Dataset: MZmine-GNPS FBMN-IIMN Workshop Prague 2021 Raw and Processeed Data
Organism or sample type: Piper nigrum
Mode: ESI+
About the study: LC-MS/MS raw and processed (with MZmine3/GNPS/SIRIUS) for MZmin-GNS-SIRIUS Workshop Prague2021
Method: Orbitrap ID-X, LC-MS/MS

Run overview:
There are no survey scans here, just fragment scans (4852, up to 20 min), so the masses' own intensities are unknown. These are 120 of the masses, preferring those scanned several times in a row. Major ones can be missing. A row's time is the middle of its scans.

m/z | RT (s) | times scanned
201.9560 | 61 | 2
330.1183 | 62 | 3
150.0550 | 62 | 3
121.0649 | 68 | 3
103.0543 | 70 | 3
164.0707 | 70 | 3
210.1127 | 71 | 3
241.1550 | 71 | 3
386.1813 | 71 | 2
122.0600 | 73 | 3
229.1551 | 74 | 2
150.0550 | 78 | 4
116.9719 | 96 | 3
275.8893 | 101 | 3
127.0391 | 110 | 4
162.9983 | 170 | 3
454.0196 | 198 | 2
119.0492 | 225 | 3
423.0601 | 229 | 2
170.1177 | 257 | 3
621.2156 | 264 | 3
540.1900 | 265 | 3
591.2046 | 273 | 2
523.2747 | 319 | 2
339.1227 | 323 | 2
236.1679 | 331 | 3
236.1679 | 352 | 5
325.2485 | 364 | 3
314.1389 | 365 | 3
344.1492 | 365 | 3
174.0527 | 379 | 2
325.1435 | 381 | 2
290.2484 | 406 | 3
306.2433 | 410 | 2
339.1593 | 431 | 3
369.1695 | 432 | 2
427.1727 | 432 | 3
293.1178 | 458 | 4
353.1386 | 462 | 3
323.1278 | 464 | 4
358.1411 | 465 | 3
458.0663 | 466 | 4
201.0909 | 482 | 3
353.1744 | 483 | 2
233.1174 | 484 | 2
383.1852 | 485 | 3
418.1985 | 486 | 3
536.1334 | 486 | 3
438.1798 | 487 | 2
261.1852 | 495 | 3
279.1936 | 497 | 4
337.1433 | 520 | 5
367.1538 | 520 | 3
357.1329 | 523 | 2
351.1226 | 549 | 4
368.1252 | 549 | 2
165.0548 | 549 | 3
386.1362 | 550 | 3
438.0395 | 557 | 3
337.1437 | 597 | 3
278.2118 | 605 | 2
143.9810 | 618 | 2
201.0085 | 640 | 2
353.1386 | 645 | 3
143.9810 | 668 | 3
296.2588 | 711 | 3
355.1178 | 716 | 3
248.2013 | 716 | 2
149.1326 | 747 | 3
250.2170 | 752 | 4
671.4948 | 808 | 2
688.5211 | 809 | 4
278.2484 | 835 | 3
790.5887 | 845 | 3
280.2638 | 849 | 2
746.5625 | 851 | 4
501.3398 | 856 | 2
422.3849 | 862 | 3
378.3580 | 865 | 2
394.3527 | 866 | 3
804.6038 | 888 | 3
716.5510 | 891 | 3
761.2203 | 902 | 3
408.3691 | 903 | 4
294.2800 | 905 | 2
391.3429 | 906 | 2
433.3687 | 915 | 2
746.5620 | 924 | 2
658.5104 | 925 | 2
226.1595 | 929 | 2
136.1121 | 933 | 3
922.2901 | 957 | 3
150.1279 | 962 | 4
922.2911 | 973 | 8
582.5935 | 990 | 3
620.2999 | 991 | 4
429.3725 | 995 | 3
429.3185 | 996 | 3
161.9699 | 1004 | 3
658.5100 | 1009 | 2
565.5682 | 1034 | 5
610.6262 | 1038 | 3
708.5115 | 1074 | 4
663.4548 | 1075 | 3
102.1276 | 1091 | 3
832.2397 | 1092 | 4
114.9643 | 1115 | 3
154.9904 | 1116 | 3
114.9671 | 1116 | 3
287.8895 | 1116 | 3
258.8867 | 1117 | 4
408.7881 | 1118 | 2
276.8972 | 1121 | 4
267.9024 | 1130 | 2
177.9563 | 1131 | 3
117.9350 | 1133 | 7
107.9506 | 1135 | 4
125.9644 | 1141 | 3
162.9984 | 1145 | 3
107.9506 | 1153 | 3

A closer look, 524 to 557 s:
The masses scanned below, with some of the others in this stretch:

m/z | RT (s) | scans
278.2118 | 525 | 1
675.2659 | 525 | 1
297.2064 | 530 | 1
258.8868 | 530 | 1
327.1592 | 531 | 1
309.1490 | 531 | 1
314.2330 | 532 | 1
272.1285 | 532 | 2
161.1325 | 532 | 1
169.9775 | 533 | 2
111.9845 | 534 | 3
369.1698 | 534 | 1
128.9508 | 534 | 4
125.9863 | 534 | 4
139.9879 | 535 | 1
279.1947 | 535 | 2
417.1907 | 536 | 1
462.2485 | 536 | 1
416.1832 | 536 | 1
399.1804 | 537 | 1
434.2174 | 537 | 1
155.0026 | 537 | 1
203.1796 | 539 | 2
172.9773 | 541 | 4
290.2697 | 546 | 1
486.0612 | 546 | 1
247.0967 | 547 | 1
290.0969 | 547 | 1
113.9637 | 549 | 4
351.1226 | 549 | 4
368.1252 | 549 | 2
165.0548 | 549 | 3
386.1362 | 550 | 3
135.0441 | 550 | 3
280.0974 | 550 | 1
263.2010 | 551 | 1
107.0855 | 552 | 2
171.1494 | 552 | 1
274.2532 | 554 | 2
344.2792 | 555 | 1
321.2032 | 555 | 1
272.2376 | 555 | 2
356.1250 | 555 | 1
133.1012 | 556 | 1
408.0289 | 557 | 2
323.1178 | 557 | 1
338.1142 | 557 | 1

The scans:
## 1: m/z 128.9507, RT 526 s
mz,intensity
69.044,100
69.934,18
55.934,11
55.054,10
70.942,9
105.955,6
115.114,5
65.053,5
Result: Not annotated.

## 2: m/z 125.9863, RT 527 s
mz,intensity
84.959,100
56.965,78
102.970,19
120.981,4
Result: Likely calcium adduct ion: CaC3H4NO2+. Confidence 0.65.

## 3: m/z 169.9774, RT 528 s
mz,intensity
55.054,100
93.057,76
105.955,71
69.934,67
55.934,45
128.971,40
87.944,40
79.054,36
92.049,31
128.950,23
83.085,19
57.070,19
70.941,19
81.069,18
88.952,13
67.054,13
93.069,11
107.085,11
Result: No annotation.

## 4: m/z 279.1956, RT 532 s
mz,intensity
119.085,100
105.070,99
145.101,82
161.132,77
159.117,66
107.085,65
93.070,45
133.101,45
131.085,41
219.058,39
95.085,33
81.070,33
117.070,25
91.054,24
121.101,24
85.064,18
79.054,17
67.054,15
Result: The ion is C17H27O3+. Confidence 1.00.
Assigned peaks: 161.132 C12H17+ | 159.117 C12H15+ | 145.101 C11H13+ | 133.101 C10H13+ | 131.085 C10H11+ | 121.101 C9H13+ | 119.085 C9H11+ | 117.070 C9H9+ | 107.085 C8H11+ | 105.070 C8H9+ | 95.085 C7H11+ | 93.070 C7H9+ | 91.054 C7H7+ | 85.064 C5H9O+ | 81.070 C6H9+ | 79.054 C6H7+ | 67.054 C5H7+

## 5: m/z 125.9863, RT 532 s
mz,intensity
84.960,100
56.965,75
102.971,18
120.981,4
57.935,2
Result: Likely calcium adduct ion: CaC3H4NO2+. Confidence 0.65.

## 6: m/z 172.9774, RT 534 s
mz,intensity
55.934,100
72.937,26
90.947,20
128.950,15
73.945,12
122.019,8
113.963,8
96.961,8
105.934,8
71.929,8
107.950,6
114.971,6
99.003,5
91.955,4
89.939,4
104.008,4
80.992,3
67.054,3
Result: Likely inorganic or metal-containing ion. Confidence 0.80.

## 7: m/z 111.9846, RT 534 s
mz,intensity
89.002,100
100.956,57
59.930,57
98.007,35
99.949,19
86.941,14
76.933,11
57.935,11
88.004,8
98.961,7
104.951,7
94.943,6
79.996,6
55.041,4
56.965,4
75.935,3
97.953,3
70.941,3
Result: Likely inorganic or metal-containing ion. Confidence 0.80.

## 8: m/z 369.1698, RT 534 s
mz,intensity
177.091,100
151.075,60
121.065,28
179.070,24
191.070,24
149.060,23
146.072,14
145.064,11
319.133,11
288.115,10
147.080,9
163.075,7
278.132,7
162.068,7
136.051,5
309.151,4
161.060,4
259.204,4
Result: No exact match. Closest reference: arctigenin, COc1cc(CC2C(=O)OCC2Cc2ccc(OC)c(OC)c2)ccc1O ([M+H-H2O]+ 355.1540), shifted by +14.0157 (+CH2). 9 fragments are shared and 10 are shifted. Ion formula C22H25O5+. Suggests one more CH2 (methylated form or homolog). The link is tentative.
Assigned peaks: 319.133 C21H19O3+ | 191.070 C11H11O3+ | 179.070 C10H11O3+ | 177.091 C11H13O2+ | 163.075 C10H11O2+ | 161.060 C10H9O2+ | 151.075 C9H11O2+ | 149.060 C9H9O2+ | 147.080 C10H11O+ | 146.072 C10H10O+• | 145.064 C10H9O+ | 121.065 C8H9O+

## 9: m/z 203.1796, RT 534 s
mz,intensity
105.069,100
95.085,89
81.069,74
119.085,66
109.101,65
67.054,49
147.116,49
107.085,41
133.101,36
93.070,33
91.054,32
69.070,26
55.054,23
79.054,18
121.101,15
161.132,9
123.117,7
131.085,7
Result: The ion is C15H23+. Confidence 1.00.
Assigned peaks: 161.132 C12H17+ loss of C3H6 | 147.116 C11H15+ loss of C4H8 | 133.101 C10H13+ loss of C5H10 | 131.085 C10H11+ loss of C5H12 | 123.117 C9H15+ loss of C6H8 | 121.101 C9H13+ loss of C6H10 | 119.085 C9H11+ loss of C6H12 | 109.101 C8H13+ loss of C7H10 | 107.085 C8H11+ loss of C7H12 | 105.069 C8H9+ loss of C7H14 | 95.085 C7H11+ | 93.070 C7H9+ | 91.054 C7H7+ | 81.069 C6H9+ | 79.054 C6H7+ | 69.070 C5H9+ | 67.054 C5H7+ | 55.054 C4H7+

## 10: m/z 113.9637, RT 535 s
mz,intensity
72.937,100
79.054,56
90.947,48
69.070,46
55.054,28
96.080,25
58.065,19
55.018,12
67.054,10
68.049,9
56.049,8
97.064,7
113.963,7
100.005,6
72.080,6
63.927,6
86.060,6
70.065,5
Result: Unknown.

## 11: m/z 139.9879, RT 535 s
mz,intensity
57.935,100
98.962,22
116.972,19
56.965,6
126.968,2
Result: Likely inorganic or metal-containing ion. Confidence 0.80.

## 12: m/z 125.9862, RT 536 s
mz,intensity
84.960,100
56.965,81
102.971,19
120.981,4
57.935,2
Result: Likely calcium adduct ion: CaC3H4NO2+. Confidence 0.65.

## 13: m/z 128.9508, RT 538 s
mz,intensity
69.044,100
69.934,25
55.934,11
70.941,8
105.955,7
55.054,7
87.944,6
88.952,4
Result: Unknown.

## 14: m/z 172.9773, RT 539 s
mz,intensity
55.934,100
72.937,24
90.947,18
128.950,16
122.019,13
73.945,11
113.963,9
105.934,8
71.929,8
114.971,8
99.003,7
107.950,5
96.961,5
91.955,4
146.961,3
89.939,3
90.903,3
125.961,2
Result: Likely inorganic or metal-containing ion. Confidence 0.80.

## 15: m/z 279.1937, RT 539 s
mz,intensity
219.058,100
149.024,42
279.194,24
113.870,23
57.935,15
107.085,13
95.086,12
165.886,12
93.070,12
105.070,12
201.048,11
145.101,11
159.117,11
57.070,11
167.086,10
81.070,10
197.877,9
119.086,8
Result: Low-mass fragments fit 145.101 C11H13+, 119.086 C9H11+, 107.085 C8H11+, 105.070 C8H9+, 95.086 C7H11+, 93.070 C7H9+, 81.070 C6H9+, 57.070 C4H9+.

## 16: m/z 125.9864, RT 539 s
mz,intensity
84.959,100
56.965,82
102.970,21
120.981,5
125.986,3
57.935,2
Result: Likely calcium adduct ion: CaC3H4NO2+. Confidence 0.65.

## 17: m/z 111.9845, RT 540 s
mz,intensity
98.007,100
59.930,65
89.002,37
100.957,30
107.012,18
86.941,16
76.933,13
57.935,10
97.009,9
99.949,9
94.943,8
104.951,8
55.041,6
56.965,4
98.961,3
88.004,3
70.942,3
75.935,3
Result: Likely inorganic or metal-containing ion. Confidence 0.80.

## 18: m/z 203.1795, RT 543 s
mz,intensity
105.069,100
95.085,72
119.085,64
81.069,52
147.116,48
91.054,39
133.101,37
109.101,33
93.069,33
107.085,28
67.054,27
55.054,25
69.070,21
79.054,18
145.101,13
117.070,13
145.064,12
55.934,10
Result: The ion is C15H23+. Confidence 1.00.
Assigned peaks: 147.116 C11H15+ loss of C4H8 | 145.101 C11H13+ loss of C4H10 | 133.101 C10H13+ loss of C5H10 | 119.085 C9H11+ loss of C6H12 | 117.070 C9H9+ loss of C6H14 | 109.101 C8H13+ loss of C7H10 | 107.085 C8H11+ loss of C7H12 | 105.069 C8H9+ loss of C7H14 | 95.085 C7H11+ | 93.069 C7H9+ | 91.054 C7H7+ | 81.069 C6H9+ | 79.054 C6H7+ | 69.070 C5H9+ | 67.054 C5H7+ | 55.054 C4H7+

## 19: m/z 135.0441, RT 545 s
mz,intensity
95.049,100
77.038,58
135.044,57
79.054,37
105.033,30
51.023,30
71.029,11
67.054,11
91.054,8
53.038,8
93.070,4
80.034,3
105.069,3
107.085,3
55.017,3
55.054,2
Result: The ion is C8H7O2+. Confidence 1.00.
Assigned peaks: 135.044 C8H7O2+ (precursor) | 105.033 C7H5O+ loss of CH2O | 91.054 C7H7+ loss of CO2 | 79.054 C6H7+ loss of C2O2 | 77.038 C6H5+ loss of C2H2O2 | 53.038 C4H5+ loss of C4H2O2 | 51.023 C4H3+ loss of C4H4O2

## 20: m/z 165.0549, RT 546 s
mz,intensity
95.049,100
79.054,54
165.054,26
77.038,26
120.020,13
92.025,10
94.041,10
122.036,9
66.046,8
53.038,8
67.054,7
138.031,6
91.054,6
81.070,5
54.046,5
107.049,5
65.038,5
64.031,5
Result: The ion is C9H9O3+. Confidence 1.00.
Assigned peaks: 165.054 C9H9O3+ (precursor) | 120.020 C7H4O2+• | 107.049 C7H7O+ loss of C2H2O2 | 95.049 C6H7O+ loss of C3H2O2 | 94.041 C6H6O+• | 92.025 C6H4O+• | 91.054 C7H7+ loss of C2H2O3 | 81.070 C6H9+ loss of C3O3 | 79.054 C6H7+ loss of C3H2O3 | 77.038 C6H5+ loss of C3H4O3 | 67.054 C5H7+ loss of C4H2O3 | 65.038 C5H5+ | 53.038 C4H5+

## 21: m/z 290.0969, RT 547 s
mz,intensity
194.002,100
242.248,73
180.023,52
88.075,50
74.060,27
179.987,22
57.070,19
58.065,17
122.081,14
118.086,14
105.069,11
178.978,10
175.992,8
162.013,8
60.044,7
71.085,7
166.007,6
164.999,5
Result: Low-mass fragments fit 122.081 C4H12NO3+, 118.086 C5H12NO2+, 105.069 C8H9+, 88.075 C4H10NO+, 74.060 C3H8NO+, 71.085 C5H11+, 60.044 C2H6NO+, 58.065 C3H8N+, 57.070 C4H9+.

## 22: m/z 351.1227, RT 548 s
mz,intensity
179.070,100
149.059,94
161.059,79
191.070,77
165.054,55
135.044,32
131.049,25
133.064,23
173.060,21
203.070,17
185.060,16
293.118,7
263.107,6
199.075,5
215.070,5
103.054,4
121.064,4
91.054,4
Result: The ion is C21H19O5+. Confidence 0.98.
Assigned peaks: 293.118 C19H17O3+ loss of C2H2O2 | 263.107 C18H15O2+ loss of C3H4O3 | 215.070 C13H11O3+ | 203.070 C12H11O3+ | 199.075 C13H11O2+ | 191.070 C11H11O3+ | 185.060 C12H9O2+ | 179.070 C10H11O3+ | 173.060 C11H9O2+ | 165.054 C9H9O3+ | 161.059 C10H9O2+ | 149.059 C9H9O2+ | 135.044 C8H7O2+ | 133.064 C9H9O+ | 131.049 C9H7O+ | 121.064 C8H9O+ | 103.054 C8H7+ | 91.054 C7H7+

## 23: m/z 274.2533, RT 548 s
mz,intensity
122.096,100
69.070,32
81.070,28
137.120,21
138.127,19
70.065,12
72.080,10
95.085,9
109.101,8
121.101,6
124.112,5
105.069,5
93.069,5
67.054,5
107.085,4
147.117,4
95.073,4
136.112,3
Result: Likely formula C19H31N ([M+H]+, ion C19H32N+). Confidence 0.86.
Assigned peaks: 138.127 C9H16N+ | 124.112 C8H14N+ | 122.096 C8H12N+ | 121.101 C9H13+ | 109.101 C8H13+ | 107.085 C8H11+ | 105.069 C8H9+ | 95.085 C7H11+ | 93.069 C7H9+ | 81.070 C6H9+ | 72.080 C4H10N+ | 70.065 C4H8N+ | 69.070 C5H9+ | 67.054 C5H7+

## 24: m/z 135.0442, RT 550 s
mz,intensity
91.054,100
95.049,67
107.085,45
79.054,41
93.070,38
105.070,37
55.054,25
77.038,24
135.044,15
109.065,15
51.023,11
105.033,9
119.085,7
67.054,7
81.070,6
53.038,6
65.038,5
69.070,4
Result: The ion is C8H7O2+. Confidence 1.00.
Candidates, with the chance of each: 2-(hydroxymethyl)benzoic acid, O=C(O)c1ccccc1CO as [M+H-H2O]+, p=0.06 | Phthalide, O=C1OCc2ccccc21 as [M+H]+, p=0.05 | not listed, p=0.89
Assigned peaks: 135.044 C8H7O2+ (precursor) | 105.033 C7H5O+ loss of CH2O | 91.054 C7H7+ loss of CO2 | 79.054 C6H7+ loss of C2O2 | 77.038 C6H5+ loss of C2H2O2 | 65.038 C5H5+ loss of C3H2O2 | 53.038 C4H5+ loss of C4H2O2 | 51.023 C4H3+ loss of C4H4O2

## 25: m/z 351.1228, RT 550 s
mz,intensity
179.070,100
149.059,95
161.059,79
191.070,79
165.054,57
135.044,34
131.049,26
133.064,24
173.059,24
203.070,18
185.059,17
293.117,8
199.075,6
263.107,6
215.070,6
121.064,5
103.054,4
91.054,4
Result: The ion is C21H19O5+. Confidence 0.98.
Assigned peaks: 293.117 C19H17O3+ loss of C2H2O2 | 263.107 C18H15O2+ loss of C3H4O3 | 215.070 C13H11O3+ | 203.070 C12H11O3+ | 199.075 C13H11O2+ | 191.070 C11H11O3+ | 185.059 C12H9O2+ | 179.070 C10H11O3+ | 173.059 C11H9O2+ | 165.054 C9H9O3+ | 161.059 C10H9O2+ | 149.059 C9H9O2+ | 135.044 C8H7O2+ | 133.064 C9H9O+ | 131.049 C9H7O+ | 121.064 C8H9O+ | 103.054 C8H7+ | 91.054 C7H7+

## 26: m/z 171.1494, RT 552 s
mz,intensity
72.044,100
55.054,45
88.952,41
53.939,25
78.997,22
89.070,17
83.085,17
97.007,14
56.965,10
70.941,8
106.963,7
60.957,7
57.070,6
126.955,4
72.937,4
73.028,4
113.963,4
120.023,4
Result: Likely formula C9H18N2O ([M+H]+, ion C9H19N2O+). Confidence 0.98.
Candidates for C9H18N2O [M+H]+, with the chance of each: 3-Cyclohexyl-1,1-dimethylurea, CN(C)C(=O)NC1CCCCC1, p=0.45 | not listed, p=0.55
Assigned peaks: 89.070 C3H9N2O+ loss of C6H10 | 83.085 C6H11+ loss of C3H8N2O | 72.044 C3H6NO+ loss of C6H13N | 57.070 C4H9+ | 55.054 C4H7+

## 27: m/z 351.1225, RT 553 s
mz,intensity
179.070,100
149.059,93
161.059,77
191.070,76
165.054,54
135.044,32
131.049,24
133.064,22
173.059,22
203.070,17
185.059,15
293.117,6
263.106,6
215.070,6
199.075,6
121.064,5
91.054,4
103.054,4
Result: The ion is C21H19O5+. Confidence 0.98.
Assigned peaks: 293.117 C19H17O3+ loss of C2H2O2 | 263.106 C18H15O2+ loss of C3H4O3 | 215.070 C13H11O3+ | 203.070 C12H11O3+ | 199.075 C13H11O2+ | 191.070 C11H11O3+ | 185.059 C12H9O2+ | 179.070 C10H11O3+ | 173.059 C11H9O2+ | 165.054 C9H9O3+ | 161.059 C10H9O2+ | 149.059 C9H9O2+ | 135.044 C8H7O2+ | 133.064 C9H9O+ | 131.049 C9H7O+ | 121.064 C8H9O+ | 103.054 C8H7+ | 91.054 C7H7+

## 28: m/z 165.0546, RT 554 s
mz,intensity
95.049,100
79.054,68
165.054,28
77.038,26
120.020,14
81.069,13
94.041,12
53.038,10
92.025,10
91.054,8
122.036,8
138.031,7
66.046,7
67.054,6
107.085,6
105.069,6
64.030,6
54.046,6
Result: The ion is C9H9O3+. Confidence 1.00.
Assigned peaks: 165.054 C9H9O3+ (precursor) | 120.020 C7H4O2+• | 95.049 C6H7O+ loss of C3H2O2 | 94.041 C6H6O+• | 91.054 C7H7+ loss of C2H2O3 | 81.069 C6H9+ loss of C3O3 | 79.054 C6H7+ loss of C3H2O3 | 77.038 C6H5+ loss of C3H4O3 | 67.054 C5H7+ loss of C4H2O3 | 53.038 C4H5+

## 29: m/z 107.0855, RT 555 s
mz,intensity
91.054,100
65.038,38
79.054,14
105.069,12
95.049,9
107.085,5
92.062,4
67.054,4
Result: The ion is C8H11+. Confidence 1.00.
Assigned peaks: 107.085 C8H11+ (precursor) | 91.054 C7H7+ loss of CH4 | 79.054 C6H7+ loss of C2H4 | 65.038 C5H5+ loss of C3H6

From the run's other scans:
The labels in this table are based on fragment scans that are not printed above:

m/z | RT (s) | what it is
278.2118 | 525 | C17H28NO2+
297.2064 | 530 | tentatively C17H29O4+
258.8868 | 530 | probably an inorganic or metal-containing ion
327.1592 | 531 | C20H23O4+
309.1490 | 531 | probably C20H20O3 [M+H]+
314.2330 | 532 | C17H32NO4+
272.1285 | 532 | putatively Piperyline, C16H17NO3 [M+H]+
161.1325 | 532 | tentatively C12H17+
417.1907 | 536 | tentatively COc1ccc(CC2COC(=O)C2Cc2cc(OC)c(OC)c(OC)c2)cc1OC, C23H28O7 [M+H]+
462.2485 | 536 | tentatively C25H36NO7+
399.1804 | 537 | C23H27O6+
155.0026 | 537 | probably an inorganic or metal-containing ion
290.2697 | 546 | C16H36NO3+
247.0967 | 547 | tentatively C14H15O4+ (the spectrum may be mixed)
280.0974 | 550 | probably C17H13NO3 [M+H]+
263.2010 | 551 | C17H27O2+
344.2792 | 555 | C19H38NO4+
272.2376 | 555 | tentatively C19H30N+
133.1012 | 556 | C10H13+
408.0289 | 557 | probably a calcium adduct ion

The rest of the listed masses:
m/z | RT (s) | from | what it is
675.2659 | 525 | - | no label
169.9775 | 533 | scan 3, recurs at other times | no label (perhaps background, or a peak's tail)
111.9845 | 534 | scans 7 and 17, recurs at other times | probably an inorganic or metal-containing ion (perhaps background, or a peak's tail)
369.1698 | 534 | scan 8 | C22H25O5+
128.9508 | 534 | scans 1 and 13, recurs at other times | no label (perhaps background, or a peak's tail)
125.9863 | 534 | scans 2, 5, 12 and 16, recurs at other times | probably a calcium adduct ion (perhaps background, or a peak's tail)
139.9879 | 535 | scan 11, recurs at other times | probably an inorganic or metal-containing ion (perhaps background, or a peak's tail)
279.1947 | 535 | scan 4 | C17H27O3+
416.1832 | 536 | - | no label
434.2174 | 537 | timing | probably [M+NH4]+ of the molecule that gives 417.1907 (C23H28O7)
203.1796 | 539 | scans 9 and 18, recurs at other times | C15H23+ (perhaps background, or a peak's tail)
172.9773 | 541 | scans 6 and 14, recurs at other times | probably an inorganic or metal-containing ion (perhaps background, or a peak's tail)
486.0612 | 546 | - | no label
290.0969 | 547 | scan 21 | no label
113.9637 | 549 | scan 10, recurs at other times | no label (perhaps background, or a peak's tail)
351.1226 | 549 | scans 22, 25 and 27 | C21H19O5+
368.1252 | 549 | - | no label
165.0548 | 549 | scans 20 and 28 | C9H9O3+
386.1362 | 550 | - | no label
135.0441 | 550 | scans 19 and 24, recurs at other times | C8H7O2+ (perhaps background, or a peak's tail)
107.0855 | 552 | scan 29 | C8H11+
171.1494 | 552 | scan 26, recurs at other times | probably C9H18N2O [M+H]+ (perhaps background, or a peak's tail)
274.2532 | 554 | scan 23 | probably C19H31N [M+H]+
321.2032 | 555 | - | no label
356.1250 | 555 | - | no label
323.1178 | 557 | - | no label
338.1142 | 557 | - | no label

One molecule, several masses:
- At 536 s, 2 masses probably come from one molecule, tentatively COc1ccc(CC2COC(=O)C2Cc2cc(OC)c(OC)c(OC)c2)cc1OC (C23H28O7): 417.1907 [M+H]+ and 434.2174 [M+NH4]+.